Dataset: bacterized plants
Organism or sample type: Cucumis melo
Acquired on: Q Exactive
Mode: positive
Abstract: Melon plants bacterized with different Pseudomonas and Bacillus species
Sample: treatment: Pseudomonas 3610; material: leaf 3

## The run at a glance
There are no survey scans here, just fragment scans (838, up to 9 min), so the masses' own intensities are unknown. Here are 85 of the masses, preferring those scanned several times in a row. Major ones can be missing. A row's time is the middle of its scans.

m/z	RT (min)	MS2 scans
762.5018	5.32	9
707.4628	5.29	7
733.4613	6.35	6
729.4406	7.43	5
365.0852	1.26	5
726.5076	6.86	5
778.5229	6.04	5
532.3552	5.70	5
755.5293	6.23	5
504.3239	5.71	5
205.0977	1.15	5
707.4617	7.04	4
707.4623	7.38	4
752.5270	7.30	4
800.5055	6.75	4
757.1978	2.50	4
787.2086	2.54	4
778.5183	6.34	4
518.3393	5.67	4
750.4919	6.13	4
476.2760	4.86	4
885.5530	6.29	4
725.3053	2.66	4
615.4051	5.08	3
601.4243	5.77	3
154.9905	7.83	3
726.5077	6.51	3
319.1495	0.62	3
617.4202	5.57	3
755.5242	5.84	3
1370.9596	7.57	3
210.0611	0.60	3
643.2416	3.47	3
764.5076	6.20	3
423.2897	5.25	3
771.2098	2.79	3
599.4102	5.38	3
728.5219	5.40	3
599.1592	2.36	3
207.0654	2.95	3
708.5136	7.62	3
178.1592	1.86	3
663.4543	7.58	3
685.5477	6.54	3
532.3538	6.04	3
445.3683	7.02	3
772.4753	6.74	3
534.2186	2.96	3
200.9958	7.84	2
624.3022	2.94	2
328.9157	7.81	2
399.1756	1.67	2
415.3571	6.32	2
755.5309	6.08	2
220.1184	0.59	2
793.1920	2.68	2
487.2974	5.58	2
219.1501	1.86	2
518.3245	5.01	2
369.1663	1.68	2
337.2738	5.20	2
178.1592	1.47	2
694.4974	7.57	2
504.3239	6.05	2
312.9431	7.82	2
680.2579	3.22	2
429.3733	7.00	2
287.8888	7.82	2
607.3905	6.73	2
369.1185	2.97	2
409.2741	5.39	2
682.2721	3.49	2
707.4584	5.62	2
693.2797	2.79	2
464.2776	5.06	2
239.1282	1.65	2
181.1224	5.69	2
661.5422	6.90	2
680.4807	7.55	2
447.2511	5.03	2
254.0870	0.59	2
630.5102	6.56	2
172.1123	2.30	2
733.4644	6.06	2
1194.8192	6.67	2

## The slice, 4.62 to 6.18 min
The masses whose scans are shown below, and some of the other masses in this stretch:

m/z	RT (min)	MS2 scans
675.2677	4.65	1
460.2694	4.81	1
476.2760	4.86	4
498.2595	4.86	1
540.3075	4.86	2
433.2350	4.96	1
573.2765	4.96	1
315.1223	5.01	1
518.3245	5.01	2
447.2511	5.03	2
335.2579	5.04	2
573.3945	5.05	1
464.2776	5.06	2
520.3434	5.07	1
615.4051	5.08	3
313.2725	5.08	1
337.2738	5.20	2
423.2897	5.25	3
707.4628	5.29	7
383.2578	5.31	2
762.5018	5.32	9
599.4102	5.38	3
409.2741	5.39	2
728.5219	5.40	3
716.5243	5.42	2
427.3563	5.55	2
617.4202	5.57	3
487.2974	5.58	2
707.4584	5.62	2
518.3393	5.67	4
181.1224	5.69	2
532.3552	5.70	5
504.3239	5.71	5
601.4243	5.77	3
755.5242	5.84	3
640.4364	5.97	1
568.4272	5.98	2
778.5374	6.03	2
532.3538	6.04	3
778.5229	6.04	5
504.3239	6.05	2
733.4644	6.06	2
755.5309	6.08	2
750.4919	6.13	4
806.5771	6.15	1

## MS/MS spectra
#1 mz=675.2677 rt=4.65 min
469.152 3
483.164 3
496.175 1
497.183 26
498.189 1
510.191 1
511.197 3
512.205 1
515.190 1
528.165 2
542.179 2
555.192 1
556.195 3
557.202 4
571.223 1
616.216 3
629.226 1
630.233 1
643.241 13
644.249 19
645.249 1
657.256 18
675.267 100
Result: Losses from the precursor: H2O to 657.256, CH4O to 643.241. Candidate ion formulas, none certain: C32H40FN4O11+, score 0.67; C38H40N2NaO8+, score 0.24. The first would be C32H39FN4O11 as [M+H]+. Under C32H40FN4O11+: assigned product ions: 657.256 C32H38FN4O10+, 643.241 C31H36FN4O10+, 483.164 C26H27O9+. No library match.

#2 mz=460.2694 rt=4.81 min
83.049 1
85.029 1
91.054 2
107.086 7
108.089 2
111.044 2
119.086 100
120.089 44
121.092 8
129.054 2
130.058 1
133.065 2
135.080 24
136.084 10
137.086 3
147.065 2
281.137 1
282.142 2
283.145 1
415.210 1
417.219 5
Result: Tentative composition C26H38NO6+. This scan alone may not settle the call.
Peak assignments: 135.080: C9H11O+; 119.086: C9H11+; 107.086: C8H11+

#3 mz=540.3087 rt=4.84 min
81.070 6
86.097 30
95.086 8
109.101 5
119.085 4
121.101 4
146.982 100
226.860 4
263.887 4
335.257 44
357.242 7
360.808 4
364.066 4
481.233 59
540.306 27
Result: C26H48NNaO7P+; most likely C26H48NO7P as [M+Na]+. No structure assigned. Likely class: Glycerophospholipids. This scan alone may not settle the call.
Peak assignments: 540.306: C26H48NNaO7P+ (precursor); 481.233: C23H39NaO7P+; 146.982: C2H5NaO4P+; 121.101: C9H13+; 119.085: C9H11+; 109.101: C8H13+; 95.086: C7H11+; 86.097: C5H12N+; 81.070: C6H9+

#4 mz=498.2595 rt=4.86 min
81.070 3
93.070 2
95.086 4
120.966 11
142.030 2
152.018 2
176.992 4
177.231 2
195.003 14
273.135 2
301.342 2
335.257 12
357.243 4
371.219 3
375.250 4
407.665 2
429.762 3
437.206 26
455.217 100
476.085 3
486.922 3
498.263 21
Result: Tentatively the lipid LPE 18:3 (C23H42NO7P, [M+Na]+).
Peak assignments: 498.263: C23H42NNaO7P+ (precursor); 455.217: C21H37NaO7P+; 437.206: C21H35NaO6P+; 195.003: C3H9NaO6P+

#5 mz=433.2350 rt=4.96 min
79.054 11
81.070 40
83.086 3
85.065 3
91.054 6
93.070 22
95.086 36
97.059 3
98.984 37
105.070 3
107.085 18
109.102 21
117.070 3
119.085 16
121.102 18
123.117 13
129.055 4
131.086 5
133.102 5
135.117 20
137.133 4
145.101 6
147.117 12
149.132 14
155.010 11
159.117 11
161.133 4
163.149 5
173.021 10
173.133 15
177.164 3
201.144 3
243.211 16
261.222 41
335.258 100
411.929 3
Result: C21H38O7P+; most likely C21H37O7P as [M+H]+. No structure assigned. Likely class: Glycerophospholipids.
Peak assignments: 335.258: C21H35O3+; 261.222: C18H29O+; 243.211: C18H27+; 173.133: C13H17+; 173.021: C3H10O6P+; 163.149: C12H19+; 159.117: C12H15+; 155.010: C3H8O5P+; 149.132: C11H17+; 147.117: C11H15+; 145.101: C11H13+; 135.117: C10H15+; 133.102: C10H13+; 131.086: C10H11+; 123.117: C9H15+; 121.102: C9H13+; 119.085: C9H11+; 109.102: C8H13+; 107.085: C8H11+; 98.984: H4O4P+; 95.086: C7H11+; 93.070: C7H9+; 91.054: C7H7+; 81.070: C6H9+; 79.054: C6H7+

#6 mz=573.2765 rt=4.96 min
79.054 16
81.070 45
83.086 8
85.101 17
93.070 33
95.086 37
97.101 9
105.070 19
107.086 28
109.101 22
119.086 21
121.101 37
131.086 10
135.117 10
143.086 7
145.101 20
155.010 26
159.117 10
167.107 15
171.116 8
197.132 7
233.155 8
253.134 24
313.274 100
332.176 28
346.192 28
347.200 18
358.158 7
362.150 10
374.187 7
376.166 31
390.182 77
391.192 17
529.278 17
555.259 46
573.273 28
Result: Fragments with one fitting formula: 171.116 C13H15+, 159.117 C12H15+, 145.101 C11H13+, 143.086 C11H11+, 135.117 C10H15+, 131.086 C10H11+, 121.101 C9H13+, 119.086 C9H11+, 109.101 C8H13+, 107.086 C8H11+, 105.070 C8H9+, 97.101 C7H13+, 95.086 C7H11+, 93.070 C7H9+, 85.101 C6H13+, 83.086 C6H11+, 81.070 C6H9+, 79.054 C6H7+. Formula: undetermined. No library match.

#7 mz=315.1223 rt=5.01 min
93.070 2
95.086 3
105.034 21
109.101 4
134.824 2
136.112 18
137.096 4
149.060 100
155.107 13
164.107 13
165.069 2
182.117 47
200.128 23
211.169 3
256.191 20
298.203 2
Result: [M+H]+ of C18H18O5, probably Diethylene glycol dibenzoate, O=C(OCCOCCOC(=O)c1ccccc1)c1ccccc1.

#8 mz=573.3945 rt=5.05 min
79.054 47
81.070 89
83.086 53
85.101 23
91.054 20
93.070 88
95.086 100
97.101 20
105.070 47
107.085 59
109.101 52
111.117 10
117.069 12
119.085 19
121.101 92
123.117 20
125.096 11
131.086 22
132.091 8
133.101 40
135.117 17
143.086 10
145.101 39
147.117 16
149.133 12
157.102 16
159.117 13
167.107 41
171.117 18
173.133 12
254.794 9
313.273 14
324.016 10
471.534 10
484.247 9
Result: C38H53O4+; most likely C19H26O2 as [2M+H]+. No structure assigned. This ion alone may not settle the call.
Peak assignments: 173.133: C13H17+; 171.117: C13H15+; 167.107: C10H15O2+; 159.117: C12H15+; 157.102: C12H13+; 149.133: C11H17+; 147.117: C11H15+; 145.101: C11H13+; 143.086: C11H11+; 135.117: C10H15+; 133.101: C10H13+; 131.086: C10H11+; 125.096: C8H13O+; 123.117: C9H15+; 121.101: C9H13+; 119.085: C9H11+; 117.069: C9H9+; 111.117: C8H15+; 109.101: C8H13+; 107.085: C8H11+; 105.070: C8H9+; 97.101: C7H13+; 95.086: C7H11+; 93.070: C7H9+; 91.054: C7H7+; 85.101: C6H13+; 83.086: C6H11+; 81.070: C6H9+; 79.054: C6H7+

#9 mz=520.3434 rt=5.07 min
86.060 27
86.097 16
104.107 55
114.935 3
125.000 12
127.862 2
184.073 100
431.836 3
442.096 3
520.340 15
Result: C26H51NO7P+; most likely C26H50NO7P as [M+H]+. No structure assigned. Likely class: Glycerophospholipids.
Peak assignments: 520.340: C26H51NO7P+ (precursor); 184.073: C5H15NO4P+; 125.000: C2H6O4P+; 104.107: C5H14NO+; 86.097: C5H12N+; 86.060: C4H8NO+

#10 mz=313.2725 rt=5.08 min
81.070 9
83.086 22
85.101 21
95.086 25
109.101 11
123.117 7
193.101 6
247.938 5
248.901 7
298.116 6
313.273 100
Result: Likely the lipid MG 16:0 (C19H38O4, [M+H-H2O]+).
Peak assignments: 313.273: C19H37O3+ (precursor); 123.117: C9H15+; 109.101: C8H13+; 95.086: C7H11+; 85.101: C6H13+; 83.086: C6H11+; 81.070: C6H9+

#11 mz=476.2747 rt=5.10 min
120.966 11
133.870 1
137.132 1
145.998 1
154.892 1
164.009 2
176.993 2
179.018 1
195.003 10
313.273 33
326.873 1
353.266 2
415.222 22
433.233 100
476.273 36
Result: This mass peaks at the same time as that of scan 4, and together they fit one molecule, C23H42NO7P, as [M+Na]+ there and [M+H]+ here. From this scan alone: LPE 16:0, C21H44NO7P, [M+Na]+ (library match).
Peak assignments: 476.273: C21H44NNaO7P+ (precursor); 433.233: C19H39NaO7P+; 415.222: C19H37NaO6P+; 353.266: C19H38NaO4+; 313.273: C19H37O3+; 195.003: C3H9NaO6P+; 176.993: C3H7NaO5P+; 164.009: C2H8NNaO4P+; 145.998: C2H6NNaO3P+

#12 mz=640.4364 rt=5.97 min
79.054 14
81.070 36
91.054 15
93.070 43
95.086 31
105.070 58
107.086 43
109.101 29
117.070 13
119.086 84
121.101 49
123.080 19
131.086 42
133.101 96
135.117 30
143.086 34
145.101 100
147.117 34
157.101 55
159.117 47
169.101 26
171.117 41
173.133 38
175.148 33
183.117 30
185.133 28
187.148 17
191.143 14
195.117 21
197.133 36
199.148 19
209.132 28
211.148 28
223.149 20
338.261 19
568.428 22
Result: Tentative composition C42H58NO4+.
Peak assignments: 568.428: C40H56O2+•; 338.261: C24H34O+•; 223.149: C17H19+; 211.148: C16H19+; 209.132: C16H17+; 199.148: C15H19+; 197.133: C15H17+; 195.117: C15H15+; 191.143: C13H19O+; 187.148: C14H19+; 185.133: C14H17+; 183.117: C14H15+; 175.148: C13H19+; 173.133: C13H17+; 171.117: C13H15+; 169.101: C13H13+; 159.117: C12H15+; 157.101: C12H13+; 147.117: C11H15+; 145.101: C11H13+; 143.086: C11H11+; 135.117: C10H15+; 133.101: C10H13+; 131.086: C10H11+; 123.080: C8H11O+; 121.101: C9H13+; 119.086: C9H11+; 117.070: C9H9+; 109.101: C8H13+; 107.086: C8H11+; 105.070: C8H9+; 95.086: C7H11+; 93.070: C7H9+; 91.054: C7H7+; 81.070: C6H9+; 79.054: C6H7+

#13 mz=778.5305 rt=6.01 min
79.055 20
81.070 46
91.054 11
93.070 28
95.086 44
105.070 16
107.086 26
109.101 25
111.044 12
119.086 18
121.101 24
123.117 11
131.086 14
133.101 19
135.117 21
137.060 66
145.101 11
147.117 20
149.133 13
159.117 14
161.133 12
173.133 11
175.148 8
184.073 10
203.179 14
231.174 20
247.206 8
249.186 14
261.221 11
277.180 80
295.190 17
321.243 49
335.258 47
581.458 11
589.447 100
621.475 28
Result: Fragments with one fitting formula: 173.133 C13H17+, 161.133 C12H17+, 159.117 C12H15+, 149.133 C11H17+, 147.117 C11H15+, 145.101 C11H13+, 135.117 C10H15+, 133.101 C10H13+, 131.086 C10H11+, 123.117 C9H15+, 121.101 C9H13+, 119.086 C9H11+, 111.044 C6H7O2+, 109.101 C8H13+, 107.086 C8H11+, 105.070 C8H9+, 95.086 C7H11+, 93.070 C7H9+, 91.054 C7H7+, 81.070 C6H9+, 79.055 C6H7+. Formula: undetermined. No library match.

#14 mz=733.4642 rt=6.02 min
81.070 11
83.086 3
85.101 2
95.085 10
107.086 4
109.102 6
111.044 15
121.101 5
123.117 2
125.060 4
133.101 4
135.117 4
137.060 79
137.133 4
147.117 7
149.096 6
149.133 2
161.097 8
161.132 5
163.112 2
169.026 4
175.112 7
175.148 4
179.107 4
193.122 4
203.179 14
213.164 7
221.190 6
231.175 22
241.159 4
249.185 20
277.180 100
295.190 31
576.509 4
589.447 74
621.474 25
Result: Fragments with one fitting formula: 149.096 C10H13O+, 147.117 C11H15+, 111.044 C6H7O2+, 109.102 C8H13+, 95.085 C7H11+, 81.070 C6H9+. Candidate ion formulas, none certain: C40H65N2O10+, score 0.27. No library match.

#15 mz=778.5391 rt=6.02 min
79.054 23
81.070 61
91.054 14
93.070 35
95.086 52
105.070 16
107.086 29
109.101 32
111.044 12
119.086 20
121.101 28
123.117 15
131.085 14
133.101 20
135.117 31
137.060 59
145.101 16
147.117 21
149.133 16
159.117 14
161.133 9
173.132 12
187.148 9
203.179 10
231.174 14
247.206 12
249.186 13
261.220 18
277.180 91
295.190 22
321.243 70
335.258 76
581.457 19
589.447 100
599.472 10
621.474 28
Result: C44H77NO8P+; most likely C44H76NO8P as [M+H]+. No structure assigned. Likely class: Glycerophospholipids. This scan alone may not settle the call.
Peak assignments: 599.472: C41H61NO2+•; 581.457: C38H61O4+; 335.258: C21H35O3+; 321.243: C20H33O3+; 295.190: C17H27O4+; 277.180: C17H25O3+; 249.186: C16H25O2+; 247.206: C17H27O+; 231.174: C16H23O+; 203.179: C15H23+; 187.148: C14H19+; 173.132: C13H17+; 161.133: C12H17+; 159.117: C12H15+; 149.133: C11H17+; 147.117: C11H15+; 145.101: C11H13+; 137.060: C8H9O2+; 135.117: C10H15+; 133.101: C10H13+; 131.085: C10H11+; 123.117: C9H15+; 121.101: C9H13+; 119.086: C9H11+; 111.044: C6H7O2+; 109.101: C8H13+; 107.086: C8H11+; 105.070: C8H9+; 95.086: C7H11+; 93.070: C7H9+; 91.054: C7H7+; 81.070: C6H9+; 79.054: C6H7+
Possible structures for C44H76NO8P [M+H]+ (probability): CCC=CCC=CCC=CCCCCCCCC(=O)OCC(COP(=O)(O)OCCNC)OC(=O)CCCC=CCC=CCC=CCCCCCCCC: 26%; CCC=CCC=CCC=CCCCCCCCC(=O)OC(COC(=O)CCCC=CCC=CCC=CCCCCCCCC)COP(=O)(O)OCCNC: 13%; something else: 61%

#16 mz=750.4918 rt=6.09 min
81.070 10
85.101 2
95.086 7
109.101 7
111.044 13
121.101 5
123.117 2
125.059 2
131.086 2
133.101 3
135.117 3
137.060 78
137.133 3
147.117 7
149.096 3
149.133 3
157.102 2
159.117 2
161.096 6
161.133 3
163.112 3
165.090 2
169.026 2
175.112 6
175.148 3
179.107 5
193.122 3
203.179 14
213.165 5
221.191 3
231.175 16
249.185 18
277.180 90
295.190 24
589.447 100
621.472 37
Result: Fragments with one fitting formula: 147.117 C11H15+, 121.101 C9H13+, 111.044 C6H7O2+, 109.101 C8H13+, 95.086 C7H11+, 81.070 C6H9+. Candidate ion formulas, none certain: C38H73NO11P+, score 0.43. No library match.

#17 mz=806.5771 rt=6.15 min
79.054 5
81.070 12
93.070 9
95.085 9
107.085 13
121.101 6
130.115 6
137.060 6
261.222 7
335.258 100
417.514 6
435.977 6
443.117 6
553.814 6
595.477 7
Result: Fragments with one fitting formula: 121.101 C9H13+, 107.085 C8H11+, 95.085 C7H11+, 93.070 C7H9+, 81.070 C6H9+, 79.054 C6H7+. Formula: undetermined. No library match.

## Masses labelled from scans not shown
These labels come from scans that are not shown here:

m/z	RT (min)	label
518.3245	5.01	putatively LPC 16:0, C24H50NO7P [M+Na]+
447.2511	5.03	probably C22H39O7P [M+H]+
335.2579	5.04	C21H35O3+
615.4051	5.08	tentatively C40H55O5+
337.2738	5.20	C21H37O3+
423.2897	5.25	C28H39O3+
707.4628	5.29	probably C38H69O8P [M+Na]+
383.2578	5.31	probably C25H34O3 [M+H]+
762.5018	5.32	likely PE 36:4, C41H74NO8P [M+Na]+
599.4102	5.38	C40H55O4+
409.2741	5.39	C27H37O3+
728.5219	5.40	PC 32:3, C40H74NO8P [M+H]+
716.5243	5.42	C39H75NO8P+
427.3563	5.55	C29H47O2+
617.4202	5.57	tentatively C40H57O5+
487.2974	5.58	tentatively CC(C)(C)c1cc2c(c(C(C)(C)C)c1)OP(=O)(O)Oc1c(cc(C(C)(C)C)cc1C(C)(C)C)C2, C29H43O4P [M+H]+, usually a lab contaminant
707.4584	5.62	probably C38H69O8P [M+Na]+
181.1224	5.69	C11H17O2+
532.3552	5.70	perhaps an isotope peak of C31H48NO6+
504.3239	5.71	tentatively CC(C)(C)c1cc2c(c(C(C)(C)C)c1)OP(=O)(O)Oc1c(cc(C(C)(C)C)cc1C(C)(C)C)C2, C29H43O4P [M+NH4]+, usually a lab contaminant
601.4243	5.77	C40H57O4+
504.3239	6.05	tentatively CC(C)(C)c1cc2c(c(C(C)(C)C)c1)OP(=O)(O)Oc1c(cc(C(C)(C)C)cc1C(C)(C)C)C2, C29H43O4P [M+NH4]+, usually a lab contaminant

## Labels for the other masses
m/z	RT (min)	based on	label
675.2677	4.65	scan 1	unknown
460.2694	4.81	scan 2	tentatively C26H38NO6+
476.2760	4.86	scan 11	putatively LPE 16:0, C21H44NO7P [M+Na]+
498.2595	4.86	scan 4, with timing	tentatively LPE 18:3, C23H42NO7P [M+Na]+, though it may just be [M+2Na-H]+ of the molecule that gives 476.2760 (putatively LPE 16:0)
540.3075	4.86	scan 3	probably C26H48NO7P [M+Na]+
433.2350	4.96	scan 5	probably C21H37O7P [M+H]+
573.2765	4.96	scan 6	unknown
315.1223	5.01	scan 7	likely Diethylene glycol dibenzoate, C18H18O5 [M+H]+, usually a lab contaminant
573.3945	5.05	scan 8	probably C19H26O2 [2M+H]+
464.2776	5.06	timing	probably [M+NH4]+ of the molecule that gives 447.2511 (C22H39O7P)
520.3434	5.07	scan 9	probably C26H50NO7P [M+H]+
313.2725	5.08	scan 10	likely MG 16:0, C19H38O4 [M+H-H2O]+
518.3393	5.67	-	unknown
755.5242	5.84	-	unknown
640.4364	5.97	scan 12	tentatively C42H58NO4+
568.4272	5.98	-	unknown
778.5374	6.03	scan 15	probably C44H76NO8P [M+H]+
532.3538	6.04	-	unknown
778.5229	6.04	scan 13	unknown
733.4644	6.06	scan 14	unknown
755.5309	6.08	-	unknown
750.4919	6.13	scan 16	unknown
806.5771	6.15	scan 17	unknown

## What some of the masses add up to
- At 5.03 min, 2 masses probably come from one molecule, C22H39O7P: 447.2511 [M+H]+ and 464.2776 [M+NH4]+.